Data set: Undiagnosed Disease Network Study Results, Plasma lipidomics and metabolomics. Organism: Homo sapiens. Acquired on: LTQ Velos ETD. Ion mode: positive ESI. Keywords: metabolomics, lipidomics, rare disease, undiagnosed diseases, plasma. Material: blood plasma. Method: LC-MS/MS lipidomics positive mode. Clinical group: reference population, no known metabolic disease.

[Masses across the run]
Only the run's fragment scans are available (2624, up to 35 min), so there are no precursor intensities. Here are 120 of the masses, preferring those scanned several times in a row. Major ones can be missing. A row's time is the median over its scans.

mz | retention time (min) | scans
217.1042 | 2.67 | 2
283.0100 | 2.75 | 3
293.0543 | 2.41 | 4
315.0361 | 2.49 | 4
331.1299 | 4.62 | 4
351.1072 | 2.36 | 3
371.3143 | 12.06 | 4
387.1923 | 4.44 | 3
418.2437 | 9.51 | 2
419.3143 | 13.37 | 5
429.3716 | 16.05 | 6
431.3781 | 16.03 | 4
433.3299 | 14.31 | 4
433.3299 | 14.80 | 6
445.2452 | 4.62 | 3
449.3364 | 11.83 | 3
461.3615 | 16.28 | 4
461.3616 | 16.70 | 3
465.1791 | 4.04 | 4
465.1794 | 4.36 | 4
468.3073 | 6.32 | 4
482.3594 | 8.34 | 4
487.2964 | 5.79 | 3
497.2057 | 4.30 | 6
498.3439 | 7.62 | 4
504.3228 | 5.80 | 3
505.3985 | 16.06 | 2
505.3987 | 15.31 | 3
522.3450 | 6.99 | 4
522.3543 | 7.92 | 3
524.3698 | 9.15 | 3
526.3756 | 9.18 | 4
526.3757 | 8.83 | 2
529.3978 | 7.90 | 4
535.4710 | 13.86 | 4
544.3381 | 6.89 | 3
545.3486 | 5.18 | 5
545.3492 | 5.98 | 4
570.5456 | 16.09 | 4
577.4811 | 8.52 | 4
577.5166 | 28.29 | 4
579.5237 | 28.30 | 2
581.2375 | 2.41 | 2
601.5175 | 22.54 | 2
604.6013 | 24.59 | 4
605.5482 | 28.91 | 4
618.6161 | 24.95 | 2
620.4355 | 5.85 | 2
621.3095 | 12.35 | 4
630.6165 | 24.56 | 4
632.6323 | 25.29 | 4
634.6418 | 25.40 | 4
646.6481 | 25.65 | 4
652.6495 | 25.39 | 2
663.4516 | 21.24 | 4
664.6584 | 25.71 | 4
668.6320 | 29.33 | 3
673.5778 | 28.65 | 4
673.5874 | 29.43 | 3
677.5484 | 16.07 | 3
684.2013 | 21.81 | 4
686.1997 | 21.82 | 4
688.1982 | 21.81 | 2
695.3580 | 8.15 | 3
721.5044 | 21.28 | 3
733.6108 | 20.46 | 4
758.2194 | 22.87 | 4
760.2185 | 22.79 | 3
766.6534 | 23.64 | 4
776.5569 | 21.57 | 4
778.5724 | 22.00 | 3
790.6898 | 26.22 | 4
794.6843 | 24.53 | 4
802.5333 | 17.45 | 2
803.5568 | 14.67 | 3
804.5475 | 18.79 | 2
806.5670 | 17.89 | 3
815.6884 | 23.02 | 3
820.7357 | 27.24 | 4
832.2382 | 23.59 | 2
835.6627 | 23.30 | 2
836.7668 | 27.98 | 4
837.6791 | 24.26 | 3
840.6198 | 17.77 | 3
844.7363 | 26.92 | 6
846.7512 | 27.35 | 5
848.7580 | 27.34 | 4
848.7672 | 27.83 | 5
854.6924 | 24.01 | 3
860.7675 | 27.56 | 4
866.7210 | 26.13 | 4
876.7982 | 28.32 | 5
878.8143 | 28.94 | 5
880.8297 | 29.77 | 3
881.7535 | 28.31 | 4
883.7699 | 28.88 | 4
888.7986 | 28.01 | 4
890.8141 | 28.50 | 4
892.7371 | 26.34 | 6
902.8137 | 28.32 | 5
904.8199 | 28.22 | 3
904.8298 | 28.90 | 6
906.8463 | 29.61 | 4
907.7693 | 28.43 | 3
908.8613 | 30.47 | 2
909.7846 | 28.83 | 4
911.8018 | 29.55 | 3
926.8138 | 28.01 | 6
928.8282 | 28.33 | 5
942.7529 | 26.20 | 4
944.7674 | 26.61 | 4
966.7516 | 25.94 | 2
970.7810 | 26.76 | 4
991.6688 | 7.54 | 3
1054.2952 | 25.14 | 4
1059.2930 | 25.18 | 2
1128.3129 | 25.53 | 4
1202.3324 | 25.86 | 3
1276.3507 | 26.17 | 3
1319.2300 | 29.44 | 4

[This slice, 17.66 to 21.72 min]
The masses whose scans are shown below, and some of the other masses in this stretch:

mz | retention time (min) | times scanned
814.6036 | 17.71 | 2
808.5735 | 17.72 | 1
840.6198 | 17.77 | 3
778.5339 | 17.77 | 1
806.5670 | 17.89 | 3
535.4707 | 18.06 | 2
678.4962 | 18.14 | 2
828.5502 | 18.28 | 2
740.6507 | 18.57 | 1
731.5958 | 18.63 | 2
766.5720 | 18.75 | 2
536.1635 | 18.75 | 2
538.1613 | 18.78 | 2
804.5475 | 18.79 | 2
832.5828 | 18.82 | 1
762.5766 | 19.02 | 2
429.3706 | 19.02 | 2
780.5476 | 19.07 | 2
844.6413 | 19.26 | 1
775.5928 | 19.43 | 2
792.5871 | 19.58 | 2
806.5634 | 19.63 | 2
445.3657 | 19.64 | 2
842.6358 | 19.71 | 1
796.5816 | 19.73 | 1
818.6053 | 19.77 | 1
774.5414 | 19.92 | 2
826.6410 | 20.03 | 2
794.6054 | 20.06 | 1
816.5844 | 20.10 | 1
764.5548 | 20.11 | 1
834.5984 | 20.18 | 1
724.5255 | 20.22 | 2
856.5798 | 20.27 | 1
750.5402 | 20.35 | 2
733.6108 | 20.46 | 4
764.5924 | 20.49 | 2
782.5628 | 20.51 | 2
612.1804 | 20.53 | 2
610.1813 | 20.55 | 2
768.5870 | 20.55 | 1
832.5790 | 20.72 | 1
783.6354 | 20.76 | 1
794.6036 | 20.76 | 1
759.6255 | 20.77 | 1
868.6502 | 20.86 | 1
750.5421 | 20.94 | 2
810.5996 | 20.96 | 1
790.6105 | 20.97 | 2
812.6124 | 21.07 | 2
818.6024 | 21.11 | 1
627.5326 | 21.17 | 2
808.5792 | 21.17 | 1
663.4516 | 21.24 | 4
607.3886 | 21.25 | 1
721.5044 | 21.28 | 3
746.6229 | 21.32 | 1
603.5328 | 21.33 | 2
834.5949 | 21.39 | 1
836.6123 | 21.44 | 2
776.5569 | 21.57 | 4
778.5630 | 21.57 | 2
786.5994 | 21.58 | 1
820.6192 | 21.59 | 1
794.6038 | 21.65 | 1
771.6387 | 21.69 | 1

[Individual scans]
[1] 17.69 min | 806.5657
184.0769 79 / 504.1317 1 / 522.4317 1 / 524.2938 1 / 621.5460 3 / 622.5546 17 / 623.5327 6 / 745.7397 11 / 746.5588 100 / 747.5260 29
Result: Likely formula C46H80NO8P ([M+H]+, ion C46H81NO8P+).

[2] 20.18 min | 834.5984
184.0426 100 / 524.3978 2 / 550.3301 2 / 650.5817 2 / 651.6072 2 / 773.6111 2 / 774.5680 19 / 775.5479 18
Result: Best ion formula, uncertain: C48H85NO8P+.
Peaks:
  775.5479 C45H78NO7P+•

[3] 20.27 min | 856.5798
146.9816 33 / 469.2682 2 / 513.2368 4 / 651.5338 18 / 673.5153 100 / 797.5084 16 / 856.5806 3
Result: Tentatively the lipid PC 40:6 (C48H84NO8P, [M+Na]+).
Peaks:
  146.9816 C2H5NaO4P+
  513.2368 C27H39NaO6P+
  797.5084 C45H75NaO8P+ (C3H9N lost)
  856.5806 precursor

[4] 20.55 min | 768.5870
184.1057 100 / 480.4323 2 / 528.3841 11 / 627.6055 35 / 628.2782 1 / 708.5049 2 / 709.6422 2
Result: Best ion formula, uncertain: C44H83NO7P+. Much of the strong signal is not assigned to this ion.

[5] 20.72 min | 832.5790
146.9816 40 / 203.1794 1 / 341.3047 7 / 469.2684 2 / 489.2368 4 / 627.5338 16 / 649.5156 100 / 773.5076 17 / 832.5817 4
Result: Tentatively the lipid PC 38:4 (C46H84NO8P, [M+Na]+).
Peaks:
  146.9816 C2H5NaO4P+
  341.3047 C21H41O3+
  489.2368 C25H39NaO6P+
  773.5076 C43H75NaO8P+ (C3H9N lost)
  832.5817 precursor

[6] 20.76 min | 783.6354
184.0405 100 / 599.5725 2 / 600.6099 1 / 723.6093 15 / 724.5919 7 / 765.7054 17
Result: Best ion formula, uncertain: C45H88N2O6P+. This scan alone may not settle the call.

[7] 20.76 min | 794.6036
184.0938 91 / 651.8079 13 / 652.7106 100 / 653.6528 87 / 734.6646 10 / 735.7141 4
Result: Best ion formula, uncertain: C46H85NO7P+. This scan alone may not settle the call.

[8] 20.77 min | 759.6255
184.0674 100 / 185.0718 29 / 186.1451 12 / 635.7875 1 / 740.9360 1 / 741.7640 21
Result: Best ion formula, uncertain: C43H86N2O6P+. What was isolated is the M+2 isotope of that ion.

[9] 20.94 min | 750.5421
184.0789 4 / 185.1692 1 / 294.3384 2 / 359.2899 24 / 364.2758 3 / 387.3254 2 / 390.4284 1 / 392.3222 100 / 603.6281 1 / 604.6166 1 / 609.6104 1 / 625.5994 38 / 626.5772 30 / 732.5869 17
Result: Ion formula C43H77NO7P+; adduct and structure open. This scan alone may not settle the call.

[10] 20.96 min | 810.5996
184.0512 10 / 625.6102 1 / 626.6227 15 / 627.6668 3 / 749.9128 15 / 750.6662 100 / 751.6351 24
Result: Best ion formula, uncertain: C46H85NO8P+. This scan alone may not settle the call. Much of the strong signal is not assigned to this ion.

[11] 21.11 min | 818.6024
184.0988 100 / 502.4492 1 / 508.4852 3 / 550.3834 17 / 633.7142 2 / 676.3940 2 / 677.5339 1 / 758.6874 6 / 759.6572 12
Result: Best ion formula, uncertain: C48H85NO7P+. This scan alone may not settle the call. Much of the strong signal is not assigned to this ion.

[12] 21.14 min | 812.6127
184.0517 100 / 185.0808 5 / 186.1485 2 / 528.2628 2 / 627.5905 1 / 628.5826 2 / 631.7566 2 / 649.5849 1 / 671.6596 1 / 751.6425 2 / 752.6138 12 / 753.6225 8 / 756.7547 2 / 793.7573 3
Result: Likely the lipid PC 38:3 (C46H86NO8P, [M+H]+). This scan alone may not settle the call.
Peaks:
  185.0808 C9H13O4+

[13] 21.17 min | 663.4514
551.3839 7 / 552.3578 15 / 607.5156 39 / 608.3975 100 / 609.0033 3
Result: Likely Tris(2,4-di-tert-butylphenyl)phosphate, CC(C)(C)c1ccc(OP(=O)(Oc2ccc(C(C)(C)C)cc2C(C)(C)C)Oc2ccc(C(C)(C)C)cc2C(C)(C)C)c(C(C)(C)C)c1 (C42H63O4P, [M+H]+). This scan alone may not settle the call.
Structure candidates for C42H63O4P [M+H]+, most likely first:
  78% Tris(2,4-di-tert-butylphenyl)phosphate, CC(C)(C)c1ccc(OP(=O)(Oc2ccc(C(C)(C)C)cc2C(C)(C)C)Oc2ccc(C(C)(C)C)cc2C(C)(C)C)c(C(C)(C)C)c1
  22% not listed
Peaks:
  608.3975 C38H57O4P+•

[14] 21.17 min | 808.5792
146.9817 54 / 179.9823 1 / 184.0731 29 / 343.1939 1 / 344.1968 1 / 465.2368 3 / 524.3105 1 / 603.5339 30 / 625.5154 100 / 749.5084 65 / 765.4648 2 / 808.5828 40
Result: Best ion formula, uncertain: C44H84NNaO8P+.
Peaks:
  146.9817 C2H5NaO4P+
  749.5084 C41H75NaO8P+ (C3H9N lost)
  808.5828 precursor

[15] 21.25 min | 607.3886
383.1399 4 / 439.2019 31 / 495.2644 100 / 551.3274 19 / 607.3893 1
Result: Likely formula C38H55O4P ([M+H]+, ion C38H56O4P+).
Structure candidates for C38H55O4P [M+H]+, most likely first:
  16% CC(C)(C)c1ccc(OP(=O)(Oc2ccc(C(C)(C)C)cc2C(C)(C)C)Oc2ccc(C(C)(C)C)cc2C(C)(C)C)cc1 (in silico)
  4% (2-tert-butylphenyl) bis(2,4-ditert-butylphenyl) phosphate, CC(C)(C)c1ccc(OP(=O)(Oc2ccccc2C(C)(C)C)Oc2ccc(C(C)(C)C)cc2C(C)(C)C)c(C(C)(C)C)c1
  80% not listed
Peaks:
  439.2019 C26H32O4P+ (C12H24 lost)
  495.2644 C30H40O4P+ (C8H16 lost)
  551.3274 C34H48O4P+ (C4H8 lost)
  607.3893 precursor

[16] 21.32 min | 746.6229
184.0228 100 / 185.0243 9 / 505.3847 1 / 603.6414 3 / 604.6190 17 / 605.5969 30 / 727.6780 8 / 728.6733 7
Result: Best ion formula, uncertain: C42H86N2O6P+. What was isolated is the M+1 isotope of that ion.

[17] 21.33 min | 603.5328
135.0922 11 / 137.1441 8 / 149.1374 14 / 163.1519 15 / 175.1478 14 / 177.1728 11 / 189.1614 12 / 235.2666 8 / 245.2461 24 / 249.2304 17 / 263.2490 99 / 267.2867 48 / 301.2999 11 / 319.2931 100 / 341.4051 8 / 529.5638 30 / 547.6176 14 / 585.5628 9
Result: Best ion formula, uncertain: C39H71O4+.

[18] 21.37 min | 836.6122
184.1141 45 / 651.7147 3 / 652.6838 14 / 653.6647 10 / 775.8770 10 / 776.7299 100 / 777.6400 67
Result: Best ion formula, uncertain: C48H87NO8P+. Much of the strong signal is not assigned to this ion.

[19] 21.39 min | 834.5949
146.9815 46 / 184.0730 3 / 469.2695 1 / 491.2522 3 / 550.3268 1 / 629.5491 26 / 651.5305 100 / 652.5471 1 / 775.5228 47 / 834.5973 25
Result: Best ion formula, uncertain: C46H86NNaO8P+.
Peaks:
  146.9815 C2H5NaO4P+
  775.5228 C43H77NaO8P+ (C3H9N lost)
  834.5973 precursor

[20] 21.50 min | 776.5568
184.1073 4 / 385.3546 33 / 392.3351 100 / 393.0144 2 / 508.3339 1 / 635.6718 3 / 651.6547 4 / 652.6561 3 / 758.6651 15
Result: Best ion formula, uncertain: C45H79NO7P+.

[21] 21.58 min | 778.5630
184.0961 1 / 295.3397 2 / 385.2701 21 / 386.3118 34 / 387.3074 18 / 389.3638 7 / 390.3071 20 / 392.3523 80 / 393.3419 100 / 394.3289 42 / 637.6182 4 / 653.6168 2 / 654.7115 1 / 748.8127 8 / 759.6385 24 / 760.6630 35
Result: Best ion formula, uncertain: C45H79NO7P+. What was isolated is the M+2 isotope of that ion.

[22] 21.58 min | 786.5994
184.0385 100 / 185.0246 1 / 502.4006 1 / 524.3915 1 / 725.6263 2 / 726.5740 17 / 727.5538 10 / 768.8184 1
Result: Best ion formula, uncertain: C44H85NO8P+. This scan alone may not settle the call.
Peaks:
  184.0385 C11H6NO2+
  726.5740 C42H81NO6P+ (C2H4O2 lost)

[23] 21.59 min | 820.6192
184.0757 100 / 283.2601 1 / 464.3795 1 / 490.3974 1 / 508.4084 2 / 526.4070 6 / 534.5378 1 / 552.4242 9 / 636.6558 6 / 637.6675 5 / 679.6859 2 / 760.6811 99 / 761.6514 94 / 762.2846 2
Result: Tentatively the lipid PC O-40:6 (C48H86NO7P, [M+H]+).

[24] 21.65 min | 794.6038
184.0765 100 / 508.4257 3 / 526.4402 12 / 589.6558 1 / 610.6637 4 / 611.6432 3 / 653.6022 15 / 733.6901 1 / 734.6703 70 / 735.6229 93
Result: Best ion formula, uncertain: C46H85NO7P+. Much of the strong signal is not assigned to this ion.

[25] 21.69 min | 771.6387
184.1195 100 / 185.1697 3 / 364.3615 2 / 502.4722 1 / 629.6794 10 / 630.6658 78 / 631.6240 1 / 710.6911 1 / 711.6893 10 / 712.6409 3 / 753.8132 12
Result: Best ion formula, uncertain: C44H88N2O6P+. This scan alone may not settle the call.

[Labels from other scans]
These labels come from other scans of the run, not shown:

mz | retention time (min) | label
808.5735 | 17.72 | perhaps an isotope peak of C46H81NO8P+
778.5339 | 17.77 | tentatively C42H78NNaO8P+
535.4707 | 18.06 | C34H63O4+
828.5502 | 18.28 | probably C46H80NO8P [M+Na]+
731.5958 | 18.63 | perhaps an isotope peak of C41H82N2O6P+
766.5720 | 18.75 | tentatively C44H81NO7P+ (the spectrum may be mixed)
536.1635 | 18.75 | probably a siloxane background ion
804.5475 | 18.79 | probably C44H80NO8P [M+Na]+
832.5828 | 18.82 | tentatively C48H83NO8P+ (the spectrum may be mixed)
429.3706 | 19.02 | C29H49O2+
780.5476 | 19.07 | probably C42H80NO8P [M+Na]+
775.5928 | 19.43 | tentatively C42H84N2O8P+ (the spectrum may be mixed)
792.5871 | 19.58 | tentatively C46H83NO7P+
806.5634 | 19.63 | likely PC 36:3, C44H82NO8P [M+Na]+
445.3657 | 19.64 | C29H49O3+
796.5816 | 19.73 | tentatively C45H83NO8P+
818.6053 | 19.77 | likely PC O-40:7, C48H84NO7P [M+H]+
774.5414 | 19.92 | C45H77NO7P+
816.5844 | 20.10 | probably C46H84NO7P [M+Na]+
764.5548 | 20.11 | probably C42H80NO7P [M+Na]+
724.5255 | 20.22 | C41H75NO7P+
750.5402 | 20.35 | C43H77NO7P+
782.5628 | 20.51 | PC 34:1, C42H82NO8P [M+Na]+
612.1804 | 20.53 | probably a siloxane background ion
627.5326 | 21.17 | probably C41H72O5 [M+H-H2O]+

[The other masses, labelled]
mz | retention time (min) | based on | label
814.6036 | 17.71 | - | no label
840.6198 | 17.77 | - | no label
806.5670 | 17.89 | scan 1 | probably C46H80NO8P [M+H]+
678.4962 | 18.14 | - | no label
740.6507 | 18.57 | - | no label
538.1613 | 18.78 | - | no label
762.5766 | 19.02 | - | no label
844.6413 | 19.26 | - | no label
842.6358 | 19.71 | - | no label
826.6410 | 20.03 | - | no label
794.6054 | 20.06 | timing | probably [M+H]+ of the molecule that gives 816.5844 (C46H84NO7P)
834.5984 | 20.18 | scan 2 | tentatively C48H85NO8P+
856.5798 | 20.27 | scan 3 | tentatively PC 40:6, C48H84NO8P [M+Na]+
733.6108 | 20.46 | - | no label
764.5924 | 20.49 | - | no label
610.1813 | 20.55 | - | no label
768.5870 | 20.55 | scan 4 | tentatively C44H83NO7P+ (the spectrum may be mixed)
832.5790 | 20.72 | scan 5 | tentatively PC 38:4, C46H84NO8P [M+Na]+
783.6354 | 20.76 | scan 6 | tentatively C45H88N2O6P+
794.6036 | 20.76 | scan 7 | tentatively C46H85NO7P+
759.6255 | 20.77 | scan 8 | perhaps an isotope peak of C43H86N2O6P+
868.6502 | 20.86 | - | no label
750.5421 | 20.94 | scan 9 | probably C43H77NO7P+
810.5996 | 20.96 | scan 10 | tentatively C46H85NO8P+ (the spectrum may be mixed)
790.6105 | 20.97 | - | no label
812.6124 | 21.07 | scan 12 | likely PC 38:3, C46H86NO8P [M+H]+
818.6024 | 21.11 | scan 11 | tentatively C48H85NO7P+ (the spectrum may be mixed)
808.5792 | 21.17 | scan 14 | tentatively C44H84NNaO8P+
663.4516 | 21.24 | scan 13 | likely Tris(2,4-di-tert-butylphenyl)phosphate, C42H63O4P [M+H]+, usually a lab contaminant
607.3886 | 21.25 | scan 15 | probably C38H55O4P [M+H]+
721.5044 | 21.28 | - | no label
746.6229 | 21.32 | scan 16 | perhaps an isotope peak of C42H86N2O6P+
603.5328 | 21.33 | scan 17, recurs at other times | tentatively C39H71O4+ (perhaps background, or a peak's tail)
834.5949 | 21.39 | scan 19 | tentatively C46H86NNaO8P+
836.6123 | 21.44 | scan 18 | tentatively C48H87NO8P+ (the spectrum may be mixed)
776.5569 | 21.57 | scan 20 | tentatively C45H79NO7P+
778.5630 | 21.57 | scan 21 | perhaps an isotope peak of C45H79NO7P+
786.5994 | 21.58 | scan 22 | tentatively C44H85NO8P+
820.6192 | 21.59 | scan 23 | tentatively PC O-40:6, C48H86NO7P [M+H]+
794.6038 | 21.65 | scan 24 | tentatively C46H85NO7P+ (the spectrum may be mixed)
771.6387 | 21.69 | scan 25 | tentatively C44H88N2O6P+

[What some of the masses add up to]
- At 20.10 min, 2 masses probably come from one molecule, C46H84NO7P: 816.5844 [M+Na]+ and 794.6054 [M+H]+.